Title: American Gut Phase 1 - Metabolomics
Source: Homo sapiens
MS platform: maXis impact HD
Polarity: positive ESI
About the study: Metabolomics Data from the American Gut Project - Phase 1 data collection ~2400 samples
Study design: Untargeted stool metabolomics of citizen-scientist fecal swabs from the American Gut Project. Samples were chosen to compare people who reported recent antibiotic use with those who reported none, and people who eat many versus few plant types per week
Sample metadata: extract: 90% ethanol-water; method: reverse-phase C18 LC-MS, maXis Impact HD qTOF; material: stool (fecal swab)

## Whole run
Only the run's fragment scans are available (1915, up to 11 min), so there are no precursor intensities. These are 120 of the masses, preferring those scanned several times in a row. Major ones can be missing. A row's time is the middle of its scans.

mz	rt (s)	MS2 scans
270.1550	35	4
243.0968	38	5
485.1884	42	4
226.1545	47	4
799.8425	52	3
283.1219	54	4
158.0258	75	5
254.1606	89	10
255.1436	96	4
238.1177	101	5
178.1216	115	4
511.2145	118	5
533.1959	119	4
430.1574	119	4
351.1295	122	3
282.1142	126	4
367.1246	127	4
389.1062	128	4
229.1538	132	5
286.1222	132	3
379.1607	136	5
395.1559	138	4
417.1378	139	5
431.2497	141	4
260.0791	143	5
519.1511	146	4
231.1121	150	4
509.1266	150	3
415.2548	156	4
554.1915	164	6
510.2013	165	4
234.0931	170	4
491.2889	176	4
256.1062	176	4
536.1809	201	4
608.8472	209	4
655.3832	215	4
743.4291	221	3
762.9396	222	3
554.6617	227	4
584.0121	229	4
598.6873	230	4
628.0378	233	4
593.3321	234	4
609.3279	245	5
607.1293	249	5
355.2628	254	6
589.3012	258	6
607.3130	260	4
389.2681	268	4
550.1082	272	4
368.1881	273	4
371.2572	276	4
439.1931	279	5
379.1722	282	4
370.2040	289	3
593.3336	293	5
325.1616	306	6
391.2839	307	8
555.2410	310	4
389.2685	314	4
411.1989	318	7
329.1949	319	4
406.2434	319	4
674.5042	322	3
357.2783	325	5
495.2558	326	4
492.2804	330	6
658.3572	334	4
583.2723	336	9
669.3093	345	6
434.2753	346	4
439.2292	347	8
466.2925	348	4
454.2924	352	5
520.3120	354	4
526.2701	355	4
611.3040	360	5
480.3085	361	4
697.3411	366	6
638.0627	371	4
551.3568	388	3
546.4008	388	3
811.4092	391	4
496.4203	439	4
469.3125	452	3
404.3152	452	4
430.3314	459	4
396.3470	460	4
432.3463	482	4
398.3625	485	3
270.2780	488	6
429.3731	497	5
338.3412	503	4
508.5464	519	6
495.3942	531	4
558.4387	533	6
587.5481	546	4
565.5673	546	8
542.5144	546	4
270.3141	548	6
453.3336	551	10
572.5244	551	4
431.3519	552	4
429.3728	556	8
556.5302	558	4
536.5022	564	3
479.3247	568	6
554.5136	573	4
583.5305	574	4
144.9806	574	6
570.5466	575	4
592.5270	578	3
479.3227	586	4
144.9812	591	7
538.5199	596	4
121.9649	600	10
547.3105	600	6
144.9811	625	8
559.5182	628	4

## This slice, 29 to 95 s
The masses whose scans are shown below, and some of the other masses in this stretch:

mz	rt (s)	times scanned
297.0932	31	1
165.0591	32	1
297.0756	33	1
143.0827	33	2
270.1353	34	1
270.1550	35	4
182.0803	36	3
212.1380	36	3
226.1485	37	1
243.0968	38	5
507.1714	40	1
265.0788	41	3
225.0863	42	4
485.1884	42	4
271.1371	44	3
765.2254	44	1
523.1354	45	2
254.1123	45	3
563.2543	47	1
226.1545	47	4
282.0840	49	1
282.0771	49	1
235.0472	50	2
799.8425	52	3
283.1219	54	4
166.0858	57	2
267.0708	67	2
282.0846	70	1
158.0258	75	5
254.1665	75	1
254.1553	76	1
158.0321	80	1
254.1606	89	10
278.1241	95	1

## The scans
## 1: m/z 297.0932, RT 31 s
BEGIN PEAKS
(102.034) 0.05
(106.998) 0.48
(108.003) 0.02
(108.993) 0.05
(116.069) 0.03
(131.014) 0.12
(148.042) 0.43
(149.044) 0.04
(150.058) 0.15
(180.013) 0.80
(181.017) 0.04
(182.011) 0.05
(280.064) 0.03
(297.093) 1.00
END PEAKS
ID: [M+H]+ of Penicillamine disulfide (C10H20N2O4S2); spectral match. CC(C)(SSC(C)(C)C(N)C(=O)O)C(N)C(=O)O. (Organic acids and derivatives / Carboxylic acids and derivatives).
Peak assignments:
106.998 C3H7S2+ (loss of C7H14N2O4)
116.069 C5H10NO2+ (piece *C(C)(C)C(N)C(=O)O)
148.042 C5H10NO2S+ (piece *SC(C)(C)C(N)C(=O)O)
150.058 C5H12NO2S+ (piece *SC(C)(C)C(N)C(=O)O)
180.013 C5H10NO2S2+ (piece *SSC(C)(C)C(N)C(=O)O)
280.064 C10H18NO4S2+ (loss of NH3)
297.093 C10H21N2O4S2+ (precursor)

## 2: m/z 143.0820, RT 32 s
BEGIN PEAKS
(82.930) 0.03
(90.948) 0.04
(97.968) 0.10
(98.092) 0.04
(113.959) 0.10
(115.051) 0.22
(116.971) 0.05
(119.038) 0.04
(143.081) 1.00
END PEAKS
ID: Tentative composition C6H11N2O2+. A better scan would help confirm this.

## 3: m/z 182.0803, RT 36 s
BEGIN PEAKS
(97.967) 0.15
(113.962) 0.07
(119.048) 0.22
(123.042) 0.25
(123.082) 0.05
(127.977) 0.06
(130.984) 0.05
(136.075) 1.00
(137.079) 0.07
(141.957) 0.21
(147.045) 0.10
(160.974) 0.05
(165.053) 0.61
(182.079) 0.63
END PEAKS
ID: Best structure, with high confidence: Tyrosine, NC(Cc1ccc(O)cc1)C(=O)O (C9H11NO3, [M+H]+). Estimated probability 0.91. Likely class: Carboxylic acids and derivatives. A better scan would help confirm this.
Ranked candidates for C9H11NO3 [M+H]+:
Tyrosine, NC(Cc1ccc(O)cc1)C(=O)O 0.91
something else 0.09
Peak assignments:
119.048 C8H7O+ (loss of CH5NO2)
136.075 C8H10NO+ tyrosine immonium
165.053 C9H9O3+ (loss of NH3)
182.079 C9H12NO3+ (precursor)

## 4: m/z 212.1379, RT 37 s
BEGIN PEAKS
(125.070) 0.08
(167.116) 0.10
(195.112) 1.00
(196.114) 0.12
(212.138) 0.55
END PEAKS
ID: Composition C10H18N3O2+; not identified further. Estimated probability 0.99. Likely class: Carboxylic acids and derivatives.
Ranked candidates:
O=C1C2CCCN2C(=O)C2CCCN12 as [M+NH4]+ 0.17
NCCCC1NC(=O)C2CCCN2C1=O as [M+H]+ 0.04
something else 0.79
Peak assignments:
125.070 C6H9N2O+ (loss of C4H9NO)
195.112 C10H15N2O2+ (loss of NH3)
212.138 C10H18N3O2+ (precursor)

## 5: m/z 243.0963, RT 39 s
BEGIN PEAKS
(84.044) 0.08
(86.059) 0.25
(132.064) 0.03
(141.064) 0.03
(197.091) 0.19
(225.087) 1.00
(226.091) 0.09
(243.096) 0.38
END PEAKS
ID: Composition C10H15N2O5+; not identified further. Estimated probability 0.97. Likely class: Carboxylic acids and derivatives.
Peak assignments:
84.044 C4H6NO+ (loss of C6H9NO4)
86.059 C4H8NO+ (loss of C6H7NO4)
197.091 C9H13N2O3+ (loss of CH2O2)
225.087 C10H13N2O4+ (loss of H2O)
243.096 C10H15N2O5+ (precursor)

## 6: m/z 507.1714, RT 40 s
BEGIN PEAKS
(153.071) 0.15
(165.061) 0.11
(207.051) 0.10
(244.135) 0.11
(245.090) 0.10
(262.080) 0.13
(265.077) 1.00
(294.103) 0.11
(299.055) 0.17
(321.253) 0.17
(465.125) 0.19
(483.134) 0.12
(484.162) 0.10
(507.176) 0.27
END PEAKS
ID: Likely formula C10H14N2O5 ([2M+Na]+, ion C20H28N4NaO10+). Another ion of the same compound would help confirm this. Estimated probability 0.81.
Peak assignments:
245.090 C13H13N2O3+
294.103 C11H17N3NaO5+

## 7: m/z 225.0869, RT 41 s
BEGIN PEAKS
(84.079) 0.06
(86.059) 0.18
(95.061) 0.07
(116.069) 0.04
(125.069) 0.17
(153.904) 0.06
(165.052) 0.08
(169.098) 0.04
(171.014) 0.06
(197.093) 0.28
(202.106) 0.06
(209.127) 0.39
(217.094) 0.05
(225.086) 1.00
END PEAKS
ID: Comes out with scan 6, and the two masses fit one molecule, C10H14N2O5, as [2M+Na]+ there and [M+H-H2O]+ here. So this ion is probably C10H13N2O4+.

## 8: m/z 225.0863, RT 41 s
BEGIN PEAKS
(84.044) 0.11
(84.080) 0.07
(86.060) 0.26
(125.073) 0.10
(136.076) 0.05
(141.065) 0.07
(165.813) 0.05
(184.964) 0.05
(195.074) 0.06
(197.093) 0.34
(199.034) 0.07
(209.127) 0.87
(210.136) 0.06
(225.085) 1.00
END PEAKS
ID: Comes out with scan 6, and together they fit one molecule, C10H14N2O5, as [2M+Na]+ there and [M+H-H2O]+ here. So this ion is probably C10H13N2O4+.

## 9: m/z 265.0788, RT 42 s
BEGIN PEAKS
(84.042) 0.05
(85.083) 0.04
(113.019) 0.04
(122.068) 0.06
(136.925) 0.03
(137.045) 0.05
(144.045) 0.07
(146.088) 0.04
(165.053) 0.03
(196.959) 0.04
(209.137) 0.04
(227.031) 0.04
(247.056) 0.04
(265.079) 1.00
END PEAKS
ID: Comes out with scan 6, and together they fit one molecule, C10H14N2O5, as [2M+Na]+ there and [M+Na]+ here. That would make the ion C10H14N2NaO5+.

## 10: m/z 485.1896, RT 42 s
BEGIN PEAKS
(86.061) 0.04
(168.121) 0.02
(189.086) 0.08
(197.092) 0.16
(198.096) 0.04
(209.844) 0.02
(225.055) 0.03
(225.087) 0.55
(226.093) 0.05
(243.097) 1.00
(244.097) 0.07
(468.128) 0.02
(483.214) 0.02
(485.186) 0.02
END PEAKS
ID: Comes out with scan 6, and together they fit one molecule, C10H14N2O5, as [2M+Na]+ there and [2M+H]+ here. The ion is then C20H29N4O10+.
Peak assignments:
189.086 C7H13N2O4+
197.092 C12H11N3+•
225.087 C10H13N2O4+
243.097 C10H15N2O5+
244.097 C14H14NO3+
485.186 C20H29N4O10+ (precursor)

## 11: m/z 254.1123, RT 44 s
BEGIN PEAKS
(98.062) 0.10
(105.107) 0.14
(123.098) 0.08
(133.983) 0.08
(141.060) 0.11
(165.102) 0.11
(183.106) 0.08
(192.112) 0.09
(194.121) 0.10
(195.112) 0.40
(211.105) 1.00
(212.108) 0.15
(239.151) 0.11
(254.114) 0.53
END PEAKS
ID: Tentative composition C11H16N3O4+.

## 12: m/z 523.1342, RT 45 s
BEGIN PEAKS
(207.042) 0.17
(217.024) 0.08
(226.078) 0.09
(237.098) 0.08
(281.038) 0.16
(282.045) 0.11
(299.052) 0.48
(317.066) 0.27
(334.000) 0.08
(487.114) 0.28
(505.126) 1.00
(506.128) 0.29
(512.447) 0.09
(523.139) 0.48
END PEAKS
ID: Level 4: C19H21ClFN10O5+.
Peak assignments:
487.114 C19H17ClFN10O3+ (loss of 2 H2O)
505.126 C19H19ClFN10O4+ (loss of H2O)

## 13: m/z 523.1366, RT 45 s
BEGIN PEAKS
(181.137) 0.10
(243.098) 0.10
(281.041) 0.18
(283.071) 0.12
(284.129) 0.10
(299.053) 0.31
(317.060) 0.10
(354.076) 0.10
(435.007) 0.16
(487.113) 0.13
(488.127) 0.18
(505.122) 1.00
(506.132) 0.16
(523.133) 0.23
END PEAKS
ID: Mass differences fit H2O to 505.122, 2 H2O to 487.113. No confident formula. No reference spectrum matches.

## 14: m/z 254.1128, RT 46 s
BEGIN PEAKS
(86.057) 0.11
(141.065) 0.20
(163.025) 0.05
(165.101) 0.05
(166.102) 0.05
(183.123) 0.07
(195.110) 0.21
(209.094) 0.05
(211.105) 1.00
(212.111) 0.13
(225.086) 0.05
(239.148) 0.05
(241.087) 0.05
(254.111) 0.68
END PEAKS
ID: Tentative composition C11H16N3O4+.

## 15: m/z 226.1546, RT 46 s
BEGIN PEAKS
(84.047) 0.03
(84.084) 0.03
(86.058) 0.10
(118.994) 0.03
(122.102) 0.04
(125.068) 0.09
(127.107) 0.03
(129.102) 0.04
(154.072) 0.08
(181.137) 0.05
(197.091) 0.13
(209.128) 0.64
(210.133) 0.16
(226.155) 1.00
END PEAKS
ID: Likely formula C11H19N3O2 ([M+H]+, ion C11H20N3O2+). A better scan would help confirm this. Estimated probability 0.75.
Peak assignments:
86.058 C4H8NO+ (loss of C7H12N2O)
129.102 C6H13N2O+ (loss of C5H7NO)
154.072 C7H10N2O2+•
209.128 C11H17N2O2+ (loss of NH3)
226.155 C11H20N3O2+ (precursor)

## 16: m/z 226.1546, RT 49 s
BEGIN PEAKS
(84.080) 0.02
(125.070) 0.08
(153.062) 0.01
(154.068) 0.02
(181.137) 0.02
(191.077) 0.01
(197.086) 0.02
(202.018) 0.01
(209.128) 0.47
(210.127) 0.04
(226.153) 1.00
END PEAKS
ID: Likely formula C11H19N3O2 ([M+H]+, ion C11H20N3O2+). A better scan would help confirm this. Estimated probability 0.75.
Peak assignments:
84.080 C5H10N+ (loss of C6H10N2O2)
125.070 C6H9N2O+ (loss of C5H11NO)
209.128 C11H17N2O2+ (loss of NH3)
226.153 C11H20N3O2+ (precursor)

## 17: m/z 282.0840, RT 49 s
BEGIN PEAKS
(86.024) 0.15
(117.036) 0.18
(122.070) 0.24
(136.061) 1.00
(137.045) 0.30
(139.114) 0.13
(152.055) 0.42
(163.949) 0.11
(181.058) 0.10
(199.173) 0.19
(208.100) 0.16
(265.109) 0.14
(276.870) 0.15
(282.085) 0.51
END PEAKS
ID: Low-mass fragments fit 86.024 C3H4NO2+. No confident formula. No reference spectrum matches.

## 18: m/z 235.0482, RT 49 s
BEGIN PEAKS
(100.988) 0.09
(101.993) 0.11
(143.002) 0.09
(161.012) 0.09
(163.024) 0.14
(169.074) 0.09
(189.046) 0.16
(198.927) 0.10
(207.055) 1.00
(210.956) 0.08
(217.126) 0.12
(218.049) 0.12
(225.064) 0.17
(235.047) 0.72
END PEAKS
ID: Likely metal adduct ion. A better scan would help confirm this. Estimated probability 0.88.

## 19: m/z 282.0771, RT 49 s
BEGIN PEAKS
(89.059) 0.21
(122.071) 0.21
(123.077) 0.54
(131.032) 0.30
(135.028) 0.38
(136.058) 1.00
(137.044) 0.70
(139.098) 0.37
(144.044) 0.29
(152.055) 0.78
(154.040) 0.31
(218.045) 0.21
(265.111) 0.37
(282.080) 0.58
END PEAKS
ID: Low-mass fragments fit 89.059 C4H9O2+. Possible markers: 89.059 (polyethylene glycol unit). No confident formula. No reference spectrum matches.

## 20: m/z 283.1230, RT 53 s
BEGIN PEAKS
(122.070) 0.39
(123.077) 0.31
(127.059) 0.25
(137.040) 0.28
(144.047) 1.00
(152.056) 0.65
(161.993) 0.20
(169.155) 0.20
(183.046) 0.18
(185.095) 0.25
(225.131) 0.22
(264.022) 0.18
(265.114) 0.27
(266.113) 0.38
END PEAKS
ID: No confident formula. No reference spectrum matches.

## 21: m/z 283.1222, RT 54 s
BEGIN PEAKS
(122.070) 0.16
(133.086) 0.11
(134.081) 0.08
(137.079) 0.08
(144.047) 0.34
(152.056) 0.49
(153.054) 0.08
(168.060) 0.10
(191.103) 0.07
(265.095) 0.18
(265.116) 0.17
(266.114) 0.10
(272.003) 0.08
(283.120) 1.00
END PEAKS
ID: Low-mass fragments fit 133.086 C6H13O3+, 122.070 C6H8N3+. Possible markers: 133.086 (polyethylene glycol unit). No confident formula. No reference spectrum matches.

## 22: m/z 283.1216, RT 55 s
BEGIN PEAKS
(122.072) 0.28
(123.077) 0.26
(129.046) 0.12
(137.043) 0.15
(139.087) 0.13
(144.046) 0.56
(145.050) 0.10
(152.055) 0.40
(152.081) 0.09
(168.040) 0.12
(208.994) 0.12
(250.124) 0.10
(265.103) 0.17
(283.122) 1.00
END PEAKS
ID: No confident formula. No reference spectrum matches.

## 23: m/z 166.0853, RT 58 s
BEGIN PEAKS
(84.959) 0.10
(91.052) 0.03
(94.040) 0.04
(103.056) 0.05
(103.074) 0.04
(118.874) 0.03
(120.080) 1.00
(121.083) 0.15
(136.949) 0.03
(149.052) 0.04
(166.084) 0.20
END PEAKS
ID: Tentatively Phenylalanine, NC(Cc1ccccc1)C(=O)O (C9H11NO2, [M+H]+). A better scan would help confirm this. Estimated probability 0.51.
Ranked candidates for C9H11NO2 [M+H]+:
Phenylalanine, NC(Cc1ccccc1)C(=O)O 0.51
something else 0.49
Peak assignments:
120.080 C8H10N+ (loss of CH2O2)
166.084 C9H12NO2+ (precursor)

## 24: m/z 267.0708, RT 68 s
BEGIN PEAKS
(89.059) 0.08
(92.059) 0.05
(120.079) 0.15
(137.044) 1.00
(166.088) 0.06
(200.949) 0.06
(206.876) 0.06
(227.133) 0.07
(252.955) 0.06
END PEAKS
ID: Low-mass fragments fit 89.059 C4H9O2+. Ranked ion formulas (unconfirmed): C9H15O9+ 0.15. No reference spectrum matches.

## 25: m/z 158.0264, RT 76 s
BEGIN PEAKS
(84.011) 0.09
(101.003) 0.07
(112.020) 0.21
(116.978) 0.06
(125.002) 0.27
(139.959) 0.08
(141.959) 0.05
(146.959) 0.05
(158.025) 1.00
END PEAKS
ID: Tentative composition C6H8NO2S+.

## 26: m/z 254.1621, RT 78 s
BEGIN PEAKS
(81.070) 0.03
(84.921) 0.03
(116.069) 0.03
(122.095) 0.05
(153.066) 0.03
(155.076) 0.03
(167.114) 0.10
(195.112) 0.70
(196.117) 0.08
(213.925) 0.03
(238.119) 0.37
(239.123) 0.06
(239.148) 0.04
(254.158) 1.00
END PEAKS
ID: [M+H]+ of C11H19N5O2; a weak lead is Verpacamide A, NC(N)=NCCCC1NC(=O)C2CCCN2C1=O or something close to it. Estimated probability 0.60. Likely class: Carboxylic acids and derivatives. A better scan would help confirm this.
Peak assignments:
81.070 C6H9+ (loss of C5H11N5O2)
122.095 C8H12N+ (loss of C3H8N4O2)
195.112 C10H15N2O2+ (loss of CH5N3)
254.158 C11H20N5O2+ (precursor)

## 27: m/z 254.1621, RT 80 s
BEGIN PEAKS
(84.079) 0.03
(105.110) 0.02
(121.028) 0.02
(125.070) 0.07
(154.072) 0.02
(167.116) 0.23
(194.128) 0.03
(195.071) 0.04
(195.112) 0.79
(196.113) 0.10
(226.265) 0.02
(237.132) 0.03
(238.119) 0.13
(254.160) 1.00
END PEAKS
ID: [M+H]+ of C11H19N5O2; a weak lead is Verpacamide A, NC(N)=NCCCC1NC(=O)C2CCCN2C1=O or something close to it. Estimated probability 0.65. Likely class: Carboxylic acids and derivatives.
Peak assignments:
125.070 C6H9N2O+ (loss of C5H11N3O)
195.112 C10H15N2O2+ (loss of CH5N3)
254.160 C11H20N5O2+ (precursor)

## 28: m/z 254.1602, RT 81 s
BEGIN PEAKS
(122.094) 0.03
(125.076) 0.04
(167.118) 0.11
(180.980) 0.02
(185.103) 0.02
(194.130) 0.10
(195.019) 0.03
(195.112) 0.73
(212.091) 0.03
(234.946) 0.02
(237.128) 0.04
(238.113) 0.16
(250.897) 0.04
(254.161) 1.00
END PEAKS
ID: [M+H]+ of C11H19N5O2; a weak lead is Verpacamide A, NC(N)=NCCCC1NC(=O)C2CCCN2C1=O or something close to it. Estimated probability 0.62. Likely class: Carboxylic acids and derivatives. A better scan would help confirm this.
Peak assignments:
167.118 C9H15N2O+ (loss of C2H5N3O)
195.112 C10H15N2O2+ (loss of CH5N3)
254.161 C11H20N5O2+ (precursor)

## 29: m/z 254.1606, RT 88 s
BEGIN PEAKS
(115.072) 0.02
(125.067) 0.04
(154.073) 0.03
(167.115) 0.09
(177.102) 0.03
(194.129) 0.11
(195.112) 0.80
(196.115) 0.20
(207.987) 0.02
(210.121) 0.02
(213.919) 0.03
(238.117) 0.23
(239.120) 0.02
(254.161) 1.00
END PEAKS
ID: [M+H]+ of C11H19N5O2; a weak lead is Verpacamide A, NC(N)=NCCCC1NC(=O)C2CCCN2C1=O or something close to it. Estimated probability 0.58.
Peak assignments:
167.115 C7H13N5+•
194.129 C10H16N3O+ (loss of CH4N2O)
195.112 C10H15N2O2+ (loss of CH5N3)
254.161 C11H20N5O2+ (precursor)

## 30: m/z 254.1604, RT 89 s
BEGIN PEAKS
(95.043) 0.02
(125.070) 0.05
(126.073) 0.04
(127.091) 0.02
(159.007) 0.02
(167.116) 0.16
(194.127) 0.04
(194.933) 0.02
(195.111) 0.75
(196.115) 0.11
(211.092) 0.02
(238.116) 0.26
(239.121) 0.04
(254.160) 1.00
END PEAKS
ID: [M+H]+ of C11H19N5O2; a weak lead is Verpacamide A, NC(N)=NCCCC1NC(=O)C2CCCN2C1=O or something close to it. A better scan would help confirm this. Estimated probability 0.56.
Peak assignments:
125.070 C6H9N2O+ (loss of C5H11N3O)
194.127 C10H16N3O+ (loss of CH4N2O)
195.111 C10H15N2O2+ (loss of CH5N3)
254.160 C11H20N5O2+ (precursor)

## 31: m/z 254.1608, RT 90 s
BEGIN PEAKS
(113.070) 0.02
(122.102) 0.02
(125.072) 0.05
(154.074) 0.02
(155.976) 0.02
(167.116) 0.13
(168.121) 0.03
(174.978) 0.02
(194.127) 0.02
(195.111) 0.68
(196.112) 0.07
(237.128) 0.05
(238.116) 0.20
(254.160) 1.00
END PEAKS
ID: [M+H]+ of C11H19N5O2; a weak lead is Verpacamide A, NC(N)=NCCCC1NC(=O)C2CCCN2C1=O or something close to it. Estimated probability 0.62. Likely class: Carboxylic acids and derivatives. A better scan would help confirm this.
Peak assignments:
167.116 C9H15N2O+ (loss of C2H5N3O)
195.111 C10H15N2O2+ (loss of CH5N3)
254.160 C11H20N5O2+ (precursor)

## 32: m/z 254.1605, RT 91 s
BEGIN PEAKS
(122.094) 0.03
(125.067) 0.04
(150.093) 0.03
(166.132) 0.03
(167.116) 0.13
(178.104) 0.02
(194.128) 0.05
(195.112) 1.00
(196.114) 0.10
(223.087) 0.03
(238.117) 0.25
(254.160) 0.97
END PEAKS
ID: [M+H]+ of C11H19N5O2; a weak lead is Verpacamide A, NC(N)=NCCCC1NC(=O)C2CCCN2C1=O or something close to it. Estimated probability 0.65. Likely class: Carboxylic acids and derivatives. A better scan would help confirm this.
Peak assignments:
167.116 C9H15N2O+ (loss of C2H5N3O)
194.128 C10H16N3O+ (loss of CH4N2O)
195.112 C10H15N2O2+ (loss of CH5N3)
254.160 C11H20N5O2+ (precursor)

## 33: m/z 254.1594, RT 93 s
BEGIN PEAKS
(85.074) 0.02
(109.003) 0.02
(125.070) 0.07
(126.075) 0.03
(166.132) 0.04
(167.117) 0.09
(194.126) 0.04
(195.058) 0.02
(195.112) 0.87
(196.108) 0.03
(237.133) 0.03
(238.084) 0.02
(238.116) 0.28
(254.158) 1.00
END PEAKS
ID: [M+H]+ of C11H19N5O2; a weak lead is Verpacamide A, NC(N)=NCCCC1NC(=O)C2CCCN2C1=O or something close to it. Estimated probability 0.56. Likely class: Carboxylic acids and derivatives.
Peak assignments:
125.070 C6H9N2O+ (loss of C5H11N3O)
166.132 C9H16N3+ (loss of C2H4N2O2)
167.117 C9H15N2O+ (loss of C2H5N3O)
194.126 C10H16N3O+ (loss of CH4N2O)
195.112 C10H15N2O2+ (loss of CH5N3)
254.158 C11H20N5O2+ (precursor)

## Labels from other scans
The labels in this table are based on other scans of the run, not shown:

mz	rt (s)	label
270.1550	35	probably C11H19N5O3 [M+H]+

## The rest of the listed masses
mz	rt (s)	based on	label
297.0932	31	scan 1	putatively Penicillamine disulfide, C10H20N2O4S2 [M+H]+
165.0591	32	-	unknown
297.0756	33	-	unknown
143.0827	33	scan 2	tentatively C6H11N2O2+
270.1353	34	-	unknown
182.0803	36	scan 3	likely Tyrosine, C9H11NO3 [M+H]+
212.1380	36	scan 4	C10H18N3O2+
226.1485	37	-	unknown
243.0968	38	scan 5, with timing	probably [M+H]+ of the molecule that gives 507.1714 (C10H14N2O5)
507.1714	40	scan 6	probably C10H14N2O5 [2M+Na]+
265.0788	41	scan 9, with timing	probably [M+Na]+ of the molecule that gives 507.1714 (C10H14N2O5)
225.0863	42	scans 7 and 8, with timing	probably [M+H-H2O]+ of the molecule that gives 507.1714 (C10H14N2O5)
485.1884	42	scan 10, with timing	probably [2M+H]+ of the molecule that gives 507.1714 (C10H14N2O5)
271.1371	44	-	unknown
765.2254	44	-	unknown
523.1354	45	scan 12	C19H21ClFN10O5+
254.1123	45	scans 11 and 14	tentatively C11H16N3O4+
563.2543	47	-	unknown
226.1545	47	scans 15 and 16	probably C11H19N3O2 [M+H]+
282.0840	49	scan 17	unknown
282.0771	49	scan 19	unknown
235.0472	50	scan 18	probably a metal adduct ion
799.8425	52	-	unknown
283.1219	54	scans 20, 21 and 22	unknown
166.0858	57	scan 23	tentatively Phenylalanine, C9H11NO2 [M+H]+
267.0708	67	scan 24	unknown
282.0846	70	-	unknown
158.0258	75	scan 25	tentatively C6H8NO2S+
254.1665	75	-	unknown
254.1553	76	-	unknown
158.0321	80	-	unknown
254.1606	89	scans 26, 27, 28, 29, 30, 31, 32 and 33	tentatively Verpacamide A or an isomer, C11H19N5O2 [M+H]+
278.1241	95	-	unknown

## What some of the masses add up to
- At 40 s, 5 masses probably come from one molecule, C10H14N2O5: 507.1714 [2M+Na]+, 243.0968 [M+H]+, 265.0788 [M+Na]+, 225.0863 [M+H-H2O]+ and 485.1884 [2M+H]+.